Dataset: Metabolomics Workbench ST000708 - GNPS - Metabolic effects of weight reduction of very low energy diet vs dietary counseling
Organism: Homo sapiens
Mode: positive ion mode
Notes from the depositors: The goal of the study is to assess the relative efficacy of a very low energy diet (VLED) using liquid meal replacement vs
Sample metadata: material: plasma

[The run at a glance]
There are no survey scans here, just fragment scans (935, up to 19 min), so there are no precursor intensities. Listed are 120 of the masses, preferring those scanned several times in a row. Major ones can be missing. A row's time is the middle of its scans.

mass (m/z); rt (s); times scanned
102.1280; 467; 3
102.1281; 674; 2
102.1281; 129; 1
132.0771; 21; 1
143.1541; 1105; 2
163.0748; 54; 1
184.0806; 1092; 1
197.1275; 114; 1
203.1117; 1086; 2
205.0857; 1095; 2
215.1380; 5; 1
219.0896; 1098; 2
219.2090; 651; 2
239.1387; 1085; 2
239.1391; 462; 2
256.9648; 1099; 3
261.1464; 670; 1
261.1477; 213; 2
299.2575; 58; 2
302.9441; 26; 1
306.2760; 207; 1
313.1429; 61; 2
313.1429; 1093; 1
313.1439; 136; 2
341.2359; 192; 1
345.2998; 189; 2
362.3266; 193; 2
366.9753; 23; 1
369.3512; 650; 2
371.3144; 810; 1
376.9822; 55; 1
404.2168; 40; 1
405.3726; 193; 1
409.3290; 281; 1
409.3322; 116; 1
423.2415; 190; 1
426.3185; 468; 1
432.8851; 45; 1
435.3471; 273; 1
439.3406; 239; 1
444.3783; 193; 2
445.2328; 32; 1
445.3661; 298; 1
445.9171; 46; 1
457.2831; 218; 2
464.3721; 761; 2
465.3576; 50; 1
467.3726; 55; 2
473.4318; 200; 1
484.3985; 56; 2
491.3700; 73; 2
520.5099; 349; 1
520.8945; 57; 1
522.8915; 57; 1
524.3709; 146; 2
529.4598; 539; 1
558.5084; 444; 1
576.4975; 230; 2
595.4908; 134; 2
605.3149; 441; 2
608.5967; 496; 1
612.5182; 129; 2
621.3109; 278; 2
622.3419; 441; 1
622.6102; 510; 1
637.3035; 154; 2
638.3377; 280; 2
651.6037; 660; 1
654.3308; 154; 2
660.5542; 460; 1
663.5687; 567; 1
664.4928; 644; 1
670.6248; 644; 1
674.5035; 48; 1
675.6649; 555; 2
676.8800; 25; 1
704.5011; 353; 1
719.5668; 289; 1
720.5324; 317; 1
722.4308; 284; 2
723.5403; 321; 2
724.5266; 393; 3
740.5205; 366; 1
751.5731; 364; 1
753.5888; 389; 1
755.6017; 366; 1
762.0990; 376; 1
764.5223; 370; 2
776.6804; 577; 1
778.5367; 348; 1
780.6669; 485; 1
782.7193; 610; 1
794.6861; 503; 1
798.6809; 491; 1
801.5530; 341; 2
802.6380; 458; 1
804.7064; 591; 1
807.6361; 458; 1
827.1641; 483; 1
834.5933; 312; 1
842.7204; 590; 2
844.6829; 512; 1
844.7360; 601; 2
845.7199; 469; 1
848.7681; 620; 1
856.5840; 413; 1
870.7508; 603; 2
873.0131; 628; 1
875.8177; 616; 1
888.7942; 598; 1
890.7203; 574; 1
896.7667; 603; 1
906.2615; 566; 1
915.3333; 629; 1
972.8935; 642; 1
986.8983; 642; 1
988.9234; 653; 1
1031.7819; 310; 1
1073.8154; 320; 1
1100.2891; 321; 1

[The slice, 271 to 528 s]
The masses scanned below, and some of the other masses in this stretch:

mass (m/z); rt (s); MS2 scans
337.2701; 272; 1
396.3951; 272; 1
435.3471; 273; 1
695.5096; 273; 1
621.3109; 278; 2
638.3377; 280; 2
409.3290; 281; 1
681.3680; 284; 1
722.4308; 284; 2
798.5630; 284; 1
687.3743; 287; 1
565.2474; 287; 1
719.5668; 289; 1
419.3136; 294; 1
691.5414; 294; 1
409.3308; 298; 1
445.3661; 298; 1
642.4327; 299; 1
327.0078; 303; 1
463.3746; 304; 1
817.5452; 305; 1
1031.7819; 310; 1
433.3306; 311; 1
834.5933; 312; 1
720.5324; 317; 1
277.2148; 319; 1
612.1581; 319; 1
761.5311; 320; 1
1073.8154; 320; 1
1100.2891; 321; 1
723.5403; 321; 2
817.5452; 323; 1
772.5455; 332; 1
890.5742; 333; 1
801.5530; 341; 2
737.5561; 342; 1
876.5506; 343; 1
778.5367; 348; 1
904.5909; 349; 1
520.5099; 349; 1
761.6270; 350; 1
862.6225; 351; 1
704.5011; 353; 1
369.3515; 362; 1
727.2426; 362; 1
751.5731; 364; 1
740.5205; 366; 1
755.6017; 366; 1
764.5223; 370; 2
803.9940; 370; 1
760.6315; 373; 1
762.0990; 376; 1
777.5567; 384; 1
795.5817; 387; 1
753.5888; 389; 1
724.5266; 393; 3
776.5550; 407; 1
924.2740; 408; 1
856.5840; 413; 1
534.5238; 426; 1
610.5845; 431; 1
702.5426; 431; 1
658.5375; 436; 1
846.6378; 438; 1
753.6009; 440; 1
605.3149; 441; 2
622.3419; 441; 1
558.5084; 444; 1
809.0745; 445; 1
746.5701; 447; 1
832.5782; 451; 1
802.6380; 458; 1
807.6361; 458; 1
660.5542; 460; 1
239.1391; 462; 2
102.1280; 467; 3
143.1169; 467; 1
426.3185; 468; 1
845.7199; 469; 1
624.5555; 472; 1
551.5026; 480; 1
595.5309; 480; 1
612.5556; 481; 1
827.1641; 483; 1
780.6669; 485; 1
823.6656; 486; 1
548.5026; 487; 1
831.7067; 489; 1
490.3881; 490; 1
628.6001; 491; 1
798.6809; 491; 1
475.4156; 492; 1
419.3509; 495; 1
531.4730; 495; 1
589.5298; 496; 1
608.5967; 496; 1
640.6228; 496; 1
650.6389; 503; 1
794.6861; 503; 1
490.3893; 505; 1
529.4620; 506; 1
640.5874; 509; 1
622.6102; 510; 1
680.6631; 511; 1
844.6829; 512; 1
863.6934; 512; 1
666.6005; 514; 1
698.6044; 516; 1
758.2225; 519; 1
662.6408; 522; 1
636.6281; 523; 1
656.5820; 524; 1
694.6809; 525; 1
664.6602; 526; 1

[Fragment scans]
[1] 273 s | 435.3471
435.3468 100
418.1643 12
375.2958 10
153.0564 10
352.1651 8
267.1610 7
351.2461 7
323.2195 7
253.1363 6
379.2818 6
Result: Best ion formula, uncertain: C27H47O4+. This scan alone may not settle the call.

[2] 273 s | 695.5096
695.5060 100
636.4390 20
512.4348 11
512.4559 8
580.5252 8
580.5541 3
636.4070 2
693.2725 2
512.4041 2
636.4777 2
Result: C37H73N2NaO6P+; most likely C37H73N2O6P as [M+Na]+. No structure assigned. Likely class: Sphingolipids.
Peaks:
- 636.4390 C34H64NNaO6P+
- 636.4777 C37H67NO5P+
- 695.5060 precursor

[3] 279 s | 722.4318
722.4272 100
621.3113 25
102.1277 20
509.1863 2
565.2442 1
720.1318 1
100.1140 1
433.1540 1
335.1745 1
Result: Small ions: 102.1277 C6H16N+. Formula candidates: C35H64NO14+ 0.23. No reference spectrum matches.

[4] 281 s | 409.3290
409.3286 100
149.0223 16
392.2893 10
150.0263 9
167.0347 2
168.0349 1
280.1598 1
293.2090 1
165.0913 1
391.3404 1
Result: Best ion formula, uncertain: C23H46NaO4+. Another ion of the same compound would help confirm this.

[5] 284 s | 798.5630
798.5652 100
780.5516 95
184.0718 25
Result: C44H81NO9P+; most likely C44H80NO9P as [M+H]+. No structure assigned. Likely class: Glycerophospholipids.
Peaks:
- 780.5516 C44H79NO8P+
- 798.5652 precursor

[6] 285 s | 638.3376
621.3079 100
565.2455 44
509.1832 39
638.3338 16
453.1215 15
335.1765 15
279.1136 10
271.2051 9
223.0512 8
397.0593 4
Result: Best ion formula, uncertain: C33H54NO7P2+.
Candidates for C33H50O7P2 [M+NH4]+, with the chance of each:
- 39% CC(C)(C)c1ccc(OP2OCC3(CO2)COP(=O)(Oc2ccc(C(C)(C)C)cc2C(C)(C)C)OC3)c(C(C)(C)C)c1
- 61% not listed
Peaks:
- 223.0512 C11H12O3P+
- 271.2051 C19H27O+
- 453.1215 C21H27O7P2+
- 509.1832 C25H35O7P2+
- 565.2455 C29H43O7P2+
- 621.3079 C33H51O7P2+
- 638.3338 precursor

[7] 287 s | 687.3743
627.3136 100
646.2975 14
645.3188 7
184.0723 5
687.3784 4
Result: Formula candidates: C38H55O11+ 0.09. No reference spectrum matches.

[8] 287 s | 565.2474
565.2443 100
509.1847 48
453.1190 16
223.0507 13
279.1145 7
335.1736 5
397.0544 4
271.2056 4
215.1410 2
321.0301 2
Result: Best ion formula, uncertain: C29H43O7P2+.
Peaks:
- 271.2056 C19H27O+
- 279.1145 C15H20O3P+
- 335.1736 C12H33O6P2+
- 509.1847 C25H35O7P2+
- 565.2443 precursor

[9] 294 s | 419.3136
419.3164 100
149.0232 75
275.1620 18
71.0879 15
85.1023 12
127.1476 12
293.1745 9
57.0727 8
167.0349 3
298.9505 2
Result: Best ion formula, uncertain: C26H43O4+. Another ion of the same compound would help confirm this.
Peaks:
- 127.1476 C9H19+
- 149.0232 C8H5O3+
- 293.1745 C17H25O4+
- 419.3164 precursor

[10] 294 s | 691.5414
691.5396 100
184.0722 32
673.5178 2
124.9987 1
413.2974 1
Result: A weak lead: SM 32:1;O3, C37H75N2O7P, [M+H]+.
Peaks:
- 184.0722 C5H15NO4P+
- 691.5396 precursor

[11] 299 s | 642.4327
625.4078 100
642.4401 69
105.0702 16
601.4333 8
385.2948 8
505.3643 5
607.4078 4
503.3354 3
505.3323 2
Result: Precursor loses NH3 to 625.4078. Small ions: 105.0702 C8H9+. Formula candidates: C38H60NO7+ 0.33. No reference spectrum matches.

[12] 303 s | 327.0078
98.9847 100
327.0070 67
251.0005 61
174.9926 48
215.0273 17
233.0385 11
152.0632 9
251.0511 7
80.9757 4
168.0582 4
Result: C9H19Cl3O4P+; most likely C9H18Cl3O4P as [M+H]+. No structure assigned.

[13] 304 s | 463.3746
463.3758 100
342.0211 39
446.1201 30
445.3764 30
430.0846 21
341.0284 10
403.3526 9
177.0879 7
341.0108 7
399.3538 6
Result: Best ion formula, uncertain: C29H51O4+. This scan alone may not settle the call.

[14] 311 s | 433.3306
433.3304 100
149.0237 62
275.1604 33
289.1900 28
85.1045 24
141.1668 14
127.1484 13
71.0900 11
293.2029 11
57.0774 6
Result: The ion is C27H45O4+. This scan alone may not settle the call.

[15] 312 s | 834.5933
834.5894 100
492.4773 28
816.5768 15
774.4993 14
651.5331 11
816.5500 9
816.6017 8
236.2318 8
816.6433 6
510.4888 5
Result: C44H84NO13+; most likely C44H83NO13 as [M+H]+. No structure assigned.

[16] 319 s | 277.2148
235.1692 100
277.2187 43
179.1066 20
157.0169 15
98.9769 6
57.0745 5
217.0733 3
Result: Precursor loses C3H6 to 235.1692. Formula candidates: C18H29O2+ 0.25. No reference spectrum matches.

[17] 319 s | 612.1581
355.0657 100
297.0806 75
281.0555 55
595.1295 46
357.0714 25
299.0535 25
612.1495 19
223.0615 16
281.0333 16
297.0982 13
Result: Likely siloxane background ion.

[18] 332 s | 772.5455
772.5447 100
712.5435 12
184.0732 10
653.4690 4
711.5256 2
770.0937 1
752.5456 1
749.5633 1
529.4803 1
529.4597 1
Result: A weak lead: PC 34:3;O, C42H78NO9P, [M+H]+. This scan alone may not settle the call.
Peaks:
- 184.0732 C5H15NO4P+
- 529.4597 C35H61O3+
- 529.4803 C32H65O5+
- 653.4690 C41H66O4P+
- 712.5435 C41H77O7P+•
- 772.5447 precursor

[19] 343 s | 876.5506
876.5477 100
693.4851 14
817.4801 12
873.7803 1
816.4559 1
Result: C50H80NNaO8P+; most likely C50H80NO8P as [M+Na]+. No structure assigned. Likely class: Glycerophospholipids.
Peaks:
- 817.4801 C47H71NaO8P+
- 876.5477 precursor

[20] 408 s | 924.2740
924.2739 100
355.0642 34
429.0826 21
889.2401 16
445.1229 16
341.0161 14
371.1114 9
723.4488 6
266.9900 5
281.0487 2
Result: Likely siloxane background ion.

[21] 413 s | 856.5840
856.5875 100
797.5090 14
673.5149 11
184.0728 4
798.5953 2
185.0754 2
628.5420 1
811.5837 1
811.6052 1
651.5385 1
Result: C48H84NNaO8P+; most likely C48H84NO8P as [M+Na]+. No structure assigned. Likely class: Glycerophospholipids.
Peaks:
- 797.5090 C45H75NaO8P+
- 856.5875 precursor

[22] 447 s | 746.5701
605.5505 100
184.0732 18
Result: The ion is C41H81NO8P+. Likely class: Glycerophospholipids.
Peaks:
- 184.0732 C5H15NO4P+
- 605.5505 C39H73O4+

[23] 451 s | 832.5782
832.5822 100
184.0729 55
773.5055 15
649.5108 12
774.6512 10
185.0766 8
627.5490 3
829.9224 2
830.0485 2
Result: Best ion formula, uncertain: C46H84NNaO8P+. Likely class: Glycerophospholipids. This scan alone may not settle the call.
Peaks:
- 773.5055 C43H75NaO8P+
- 832.5822 precursor

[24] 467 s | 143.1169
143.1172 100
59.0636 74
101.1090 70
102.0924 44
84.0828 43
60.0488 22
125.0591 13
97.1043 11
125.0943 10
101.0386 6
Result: Best ion formula, uncertain: C7H15N2O+. The call may need more than this one scan.

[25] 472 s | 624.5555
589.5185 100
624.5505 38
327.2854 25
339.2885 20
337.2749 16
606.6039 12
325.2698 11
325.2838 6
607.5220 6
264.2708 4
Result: Best ion formula, uncertain: C38H74NO5+.
Peaks:
- 337.2749 C21H37O3+
- 339.2885 C21H39O3+
- 589.5185 C38H69O4+
- 624.5505 precursor

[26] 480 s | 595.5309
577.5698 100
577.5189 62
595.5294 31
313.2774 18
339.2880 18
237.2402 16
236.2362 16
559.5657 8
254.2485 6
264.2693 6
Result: Best ion formula, uncertain: C37H71O5+. Much of the strong signal is not assigned to this ion.

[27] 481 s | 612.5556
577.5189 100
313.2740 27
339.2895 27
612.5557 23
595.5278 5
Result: The fragments point to diacylglycerol: DG 16:0_18:1, C37H70O5, [M+NH4]+. Chain lengths come from the fragments; sn-positions and double-bond positions are open.
Peaks:
- 313.2740 C19H37O3+
- 339.2895 C21H39O3+
- 577.5189 C37H69O4+
- 595.5278 C37H71O5+
- 612.5557 precursor

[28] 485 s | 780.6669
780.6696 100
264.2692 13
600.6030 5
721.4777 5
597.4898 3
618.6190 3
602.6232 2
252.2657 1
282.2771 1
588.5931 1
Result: A weak lead: HexCer 41:1;O2, C47H91NO8, [M+H-H2O]+. This scan alone may not settle the call.
Peaks:
- 264.2692 C18H34N+
- 602.6232 C41H80NO+
- 618.6190 C41H80NO2+
- 780.6696 precursor

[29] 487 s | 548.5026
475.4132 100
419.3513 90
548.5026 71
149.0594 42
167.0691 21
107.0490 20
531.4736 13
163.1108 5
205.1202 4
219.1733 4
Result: [M+NH4]+ of C35H62O3; probably Irganox 1076, CCCCCCCCCCCCCCCCCCOC(=O)CCc1cc(C(C)(C)C)c(O)c(C(C)(C)C)c1 or a near isomer. Likely class: Fatty Acyls.
Candidates for C35H62O3 [M+NH4]+, with the chance of each:
- 39% Irganox 1076, CCCCCCCCCCCCCCCCCCOC(=O)CCc1cc(C(C)(C)C)c(O)c(C(C)(C)C)c1
- 3% octadecyl 3-(2,3-ditert-butyl-4-hydroxyphenyl)propanoate, CCCCCCCCCCCCCCCCCCOC(=O)CCc1ccc(O)c(C(C)(C)C)c1C(C)(C)C
- 58% not listed
Peaks:
- 107.0490 C7H7O+
- 149.0594 C9H9O2+
- 163.1108 C11H15O+
- 419.3513 C27H47O3+
- 475.4132 C31H55O3+
- 548.5026 precursor

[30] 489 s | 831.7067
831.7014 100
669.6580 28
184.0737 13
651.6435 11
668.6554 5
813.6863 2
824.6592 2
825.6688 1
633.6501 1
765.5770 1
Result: Precursor loses C6H10O5 to 669.6580, C6H12O6 to 651.6435. No formula scored well. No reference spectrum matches.

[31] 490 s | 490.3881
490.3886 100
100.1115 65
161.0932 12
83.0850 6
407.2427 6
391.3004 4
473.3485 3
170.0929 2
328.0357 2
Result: C30H52NO4+; most likely C30H51NO4 as [M+H]+. No structure assigned.
Peaks:
- 83.0850 C6H11+
- 100.1115 C6H14N+
- 391.3004 C28H39O+
- 490.3886 precursor

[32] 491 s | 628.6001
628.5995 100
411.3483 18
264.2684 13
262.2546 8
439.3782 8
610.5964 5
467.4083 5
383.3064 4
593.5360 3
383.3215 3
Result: The ion is C42H78NO2+. This scan alone may not settle the call.

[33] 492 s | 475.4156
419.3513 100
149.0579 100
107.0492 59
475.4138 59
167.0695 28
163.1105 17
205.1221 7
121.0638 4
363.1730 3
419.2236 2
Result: Tentatively octadecyl 3-(3-tert-butyl-4-hydroxyphenyl)propanoate, CCCCCCCCCCCCCCCCCCOC(=O)CCc1ccc(O)c(C(C)(C)C)c1 or a related isomer (C31H54O3, [M+H]+). Likely class: Fatty Acyls.
Peaks:
- 107.0492 C7H7O+
- 121.0638 C8H9O+
- 167.0695 C9H11O3+
- 205.1221 C13H17O2+
- 419.3513 C27H47O3+
- 475.4138 precursor

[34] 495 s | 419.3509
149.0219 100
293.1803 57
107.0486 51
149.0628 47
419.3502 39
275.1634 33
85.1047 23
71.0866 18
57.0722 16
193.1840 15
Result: Best ion formula, uncertain: C27H47O3+. This scan alone may not settle the call.

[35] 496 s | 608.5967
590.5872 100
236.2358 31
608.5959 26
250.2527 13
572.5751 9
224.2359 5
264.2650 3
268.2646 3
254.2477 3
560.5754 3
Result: A weak lead: Cer 39:1;O2, C39H77NO3, [M+H]+.
Peaks:
- 224.2359 C15H30N+
- 236.2358 C16H30N+
- 250.2527 C17H32N+
- 572.5751 C39H74NO+
- 590.5872 C39H76NO2+
- 608.5959 precursor

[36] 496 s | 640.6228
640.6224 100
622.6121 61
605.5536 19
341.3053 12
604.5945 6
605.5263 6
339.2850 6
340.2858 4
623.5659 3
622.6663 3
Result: A weak lead: Cer 40:0;O3, C40H81NO4, [M+H]+. This scan alone may not settle the call.
Peaks:
- 340.2858 C20H38NO3+
- 341.3053 C21H41O3+
- 622.6121 C40H80NO3+
- 640.6224 precursor

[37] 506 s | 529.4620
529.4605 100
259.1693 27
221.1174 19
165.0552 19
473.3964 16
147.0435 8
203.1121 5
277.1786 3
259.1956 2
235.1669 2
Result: Tentatively CCCCCCCCCCCCCCCCCCOC(=O)C=Cc1cc(C(C)(C)C)c(O)c(C(C)(C)C)c1 or a related isomer (C35H60O3, [M+H]+).
Peaks:
- 147.0435 C9H7O2+
- 165.0552 C9H9O3+
- 221.1174 C13H17O3+
- 259.1693 C17H23O2+
- 277.1786 C17H25O3+
- 473.3964 C31H53O3+
- 529.4605 precursor

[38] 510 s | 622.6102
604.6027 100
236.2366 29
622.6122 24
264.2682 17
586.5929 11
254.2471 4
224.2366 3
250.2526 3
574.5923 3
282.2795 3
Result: A weak lead: Cer 40:1;O2, C40H79NO3, [M+H]+.
Peaks:
- 236.2366 C16H30N+
- 254.2471 C16H32NO+
- 264.2682 C18H34N+
- 586.5929 C40H76NO+
- 604.6027 C40H78NO2+
- 622.6122 precursor

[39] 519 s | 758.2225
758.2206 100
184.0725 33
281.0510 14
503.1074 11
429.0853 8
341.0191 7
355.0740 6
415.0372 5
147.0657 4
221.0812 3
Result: Likely siloxane background ion.

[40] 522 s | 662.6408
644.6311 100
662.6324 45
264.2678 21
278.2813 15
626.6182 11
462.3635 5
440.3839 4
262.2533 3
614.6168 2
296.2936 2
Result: Precursor loses H2O to 644.6311, 2 H2O to 626.6182. Formula candidates: C43H84NO3+ 0.94. The first would be C43H83NO3 as [M+H]+. Assuming C43H84NO3+: assigned ions: 644.6311 C43H82NO2+, 264.2678 C18H34N+. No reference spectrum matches.

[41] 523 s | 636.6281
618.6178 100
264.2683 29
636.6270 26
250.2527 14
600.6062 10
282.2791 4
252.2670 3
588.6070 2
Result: A weak lead: Cer 41:1;O2, C41H81NO3, [M+H]+.
Peaks:
- 250.2527 C17H32N+
- 264.2683 C18H34N+
- 600.6062 C41H78NO+
- 618.6178 C41H80NO2+
- 636.6270 precursor

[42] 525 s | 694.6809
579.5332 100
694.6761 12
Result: Likely inorganic or metal-containing ion.

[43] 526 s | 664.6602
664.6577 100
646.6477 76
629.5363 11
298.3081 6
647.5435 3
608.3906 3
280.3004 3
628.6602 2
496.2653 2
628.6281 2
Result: Likely the lipid Cer 43:1;O2 (C43H85NO3, [M+H]+). This scan alone may not settle the call.
Peaks:
- 646.6477 C43H84NO2+
- 664.6577 precursor

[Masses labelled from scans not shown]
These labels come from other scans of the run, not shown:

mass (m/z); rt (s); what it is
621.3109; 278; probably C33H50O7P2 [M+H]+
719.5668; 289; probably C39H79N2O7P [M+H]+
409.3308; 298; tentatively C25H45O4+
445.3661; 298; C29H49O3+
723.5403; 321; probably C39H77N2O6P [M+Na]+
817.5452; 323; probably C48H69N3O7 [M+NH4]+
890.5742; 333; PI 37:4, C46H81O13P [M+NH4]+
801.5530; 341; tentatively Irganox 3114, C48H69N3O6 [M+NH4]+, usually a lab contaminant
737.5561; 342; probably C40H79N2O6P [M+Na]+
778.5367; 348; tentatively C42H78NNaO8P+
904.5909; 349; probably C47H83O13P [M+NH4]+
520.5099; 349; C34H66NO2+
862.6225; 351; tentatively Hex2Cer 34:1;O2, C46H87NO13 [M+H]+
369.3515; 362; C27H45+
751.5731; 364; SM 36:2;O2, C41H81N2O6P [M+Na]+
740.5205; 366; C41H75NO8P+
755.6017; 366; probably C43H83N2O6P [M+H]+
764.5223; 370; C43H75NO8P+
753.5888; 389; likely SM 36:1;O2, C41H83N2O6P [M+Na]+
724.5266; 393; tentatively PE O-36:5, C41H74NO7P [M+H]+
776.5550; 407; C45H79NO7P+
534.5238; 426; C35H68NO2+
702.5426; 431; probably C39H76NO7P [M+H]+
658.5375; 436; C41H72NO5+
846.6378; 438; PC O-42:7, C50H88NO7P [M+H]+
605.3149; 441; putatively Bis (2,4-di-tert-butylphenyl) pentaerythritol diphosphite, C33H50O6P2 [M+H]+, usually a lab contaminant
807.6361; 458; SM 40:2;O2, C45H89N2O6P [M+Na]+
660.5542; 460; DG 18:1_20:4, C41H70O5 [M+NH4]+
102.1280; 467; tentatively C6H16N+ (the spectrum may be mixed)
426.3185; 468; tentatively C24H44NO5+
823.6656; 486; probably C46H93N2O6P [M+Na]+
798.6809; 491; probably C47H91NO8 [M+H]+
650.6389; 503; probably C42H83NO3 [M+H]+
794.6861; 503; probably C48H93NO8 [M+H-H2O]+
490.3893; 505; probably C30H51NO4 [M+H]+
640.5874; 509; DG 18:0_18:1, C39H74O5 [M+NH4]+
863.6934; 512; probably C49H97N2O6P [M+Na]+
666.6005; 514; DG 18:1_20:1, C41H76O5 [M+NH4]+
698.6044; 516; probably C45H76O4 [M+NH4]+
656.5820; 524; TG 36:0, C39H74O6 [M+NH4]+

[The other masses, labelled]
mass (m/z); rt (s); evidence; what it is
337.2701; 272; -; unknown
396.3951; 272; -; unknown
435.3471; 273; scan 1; tentatively C27H47O4+
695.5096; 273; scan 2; probably C37H73N2O6P [M+Na]+
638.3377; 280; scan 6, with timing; probably [M+NH4]+ of the molecule that gives 621.3109 (C33H50O7P2)
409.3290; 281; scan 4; tentatively C23H46NaO4+
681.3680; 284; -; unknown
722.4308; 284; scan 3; unknown
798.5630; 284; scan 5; probably C44H80NO9P [M+H]+
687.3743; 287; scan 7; unknown
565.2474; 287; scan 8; tentatively C29H43O7P2+
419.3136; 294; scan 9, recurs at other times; tentatively C26H43O4+ (perhaps background, or a peak's tail)
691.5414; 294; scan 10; tentatively SM 32:1;O3, C37H75N2O7P [M+H]+
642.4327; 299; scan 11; unknown
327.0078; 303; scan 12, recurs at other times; probably C9H18Cl3O4P [M+H]+ (perhaps background, or a peak's tail)
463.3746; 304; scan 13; tentatively C29H51O4+
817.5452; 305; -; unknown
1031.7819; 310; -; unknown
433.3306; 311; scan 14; probably C27H45O4+
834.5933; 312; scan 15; probably C44H83NO13 [M+H]+
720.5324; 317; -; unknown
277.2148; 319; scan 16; unknown
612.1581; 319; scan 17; probably a siloxane background ion
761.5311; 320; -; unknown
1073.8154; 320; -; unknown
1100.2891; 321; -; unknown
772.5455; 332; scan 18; tentatively PC 34:3;O, C42H78NO9P [M+H]+
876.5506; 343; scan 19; probably C50H80NO8P [M+Na]+
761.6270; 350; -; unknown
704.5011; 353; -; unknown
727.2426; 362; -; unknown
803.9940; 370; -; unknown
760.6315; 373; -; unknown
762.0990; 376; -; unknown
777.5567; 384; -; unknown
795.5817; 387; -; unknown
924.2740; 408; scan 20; probably a siloxane background ion
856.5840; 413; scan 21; probably C48H84NO8P [M+Na]+
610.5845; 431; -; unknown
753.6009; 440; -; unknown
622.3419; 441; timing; probably [M+NH4]+ of the molecule that gives 605.3149 (C33H50O6P2), usually a lab contaminant
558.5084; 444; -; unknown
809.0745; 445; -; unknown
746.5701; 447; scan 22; C41H81NO8P+
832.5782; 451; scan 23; tentatively C46H84NNaO8P+
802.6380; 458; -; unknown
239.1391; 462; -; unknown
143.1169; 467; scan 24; tentatively C7H15N2O+
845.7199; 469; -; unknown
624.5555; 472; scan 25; tentatively C38H74NO5+
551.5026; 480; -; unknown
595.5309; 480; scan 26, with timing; probably [M+H]+ of the molecule that gives 612.5556 (DG 16:0_18:1)
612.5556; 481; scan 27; DG 16:0_18:1, C37H70O5 [M+NH4]+
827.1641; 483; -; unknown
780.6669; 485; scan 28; tentatively HexCer 41:1;O2, C47H91NO8 [M+H-H2O]+
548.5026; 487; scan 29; likely Irganox 1076 or an isomer, C35H62O3 [M+NH4]+, usually a lab contaminant
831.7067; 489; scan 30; unknown
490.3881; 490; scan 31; probably C30H51NO4 [M+H]+
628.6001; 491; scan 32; probably C42H78NO2+
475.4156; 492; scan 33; tentatively octadecyl 3-(3-tert-butyl-4-hydroxyphenyl)propanoate or an isomer, C31H54O3 [M+H]+, usually a lab contaminant
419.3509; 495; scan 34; tentatively C27H47O3+
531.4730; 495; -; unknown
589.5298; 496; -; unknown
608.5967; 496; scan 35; tentatively Cer 39:1;O2, C39H77NO3 [M+H]+
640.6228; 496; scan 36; tentatively Cer 40:0;O3, C40H81NO4 [M+H]+
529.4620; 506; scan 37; tentatively CCCCCCCCCCCCCCCCCCOC(=O)C=Cc1cc(C(C)(C)C)c(O)c(C(C)(C)C)c1 or an isomer, C35H60O3 [M+H]+, usually a lab contaminant
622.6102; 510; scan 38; tentatively Cer 40:1;O2, C40H79NO3 [M+H]+
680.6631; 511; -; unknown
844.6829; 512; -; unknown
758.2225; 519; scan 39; probably a siloxane background ion
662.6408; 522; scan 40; unknown
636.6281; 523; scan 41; tentatively Cer 41:1;O2, C41H81NO3 [M+H]+
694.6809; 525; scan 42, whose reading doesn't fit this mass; unknown
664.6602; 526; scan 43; likely Cer 43:1;O2, C43H85NO3 [M+H]+

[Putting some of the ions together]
- At 278 s, 2 masses probably come from one molecule, C33H50O7P2: 621.3109 [M+H]+ and 638.3377 [M+NH4]+.
- At 441 s, 2 masses probably come from one molecule, putatively Bis (2,4-di-tert-butylphenyl) pentaerythritol diphosphite (C33H50O6P2), usually a lab contaminant: 605.3149 [M+H]+ and 622.3419 [M+NH4]+.
- At 481 s, 2 masses probably come from one molecule, DG 16:0_18:1 (C37H70O5): 612.5556 [M+NH4]+ and 595.5309 [M+H]+.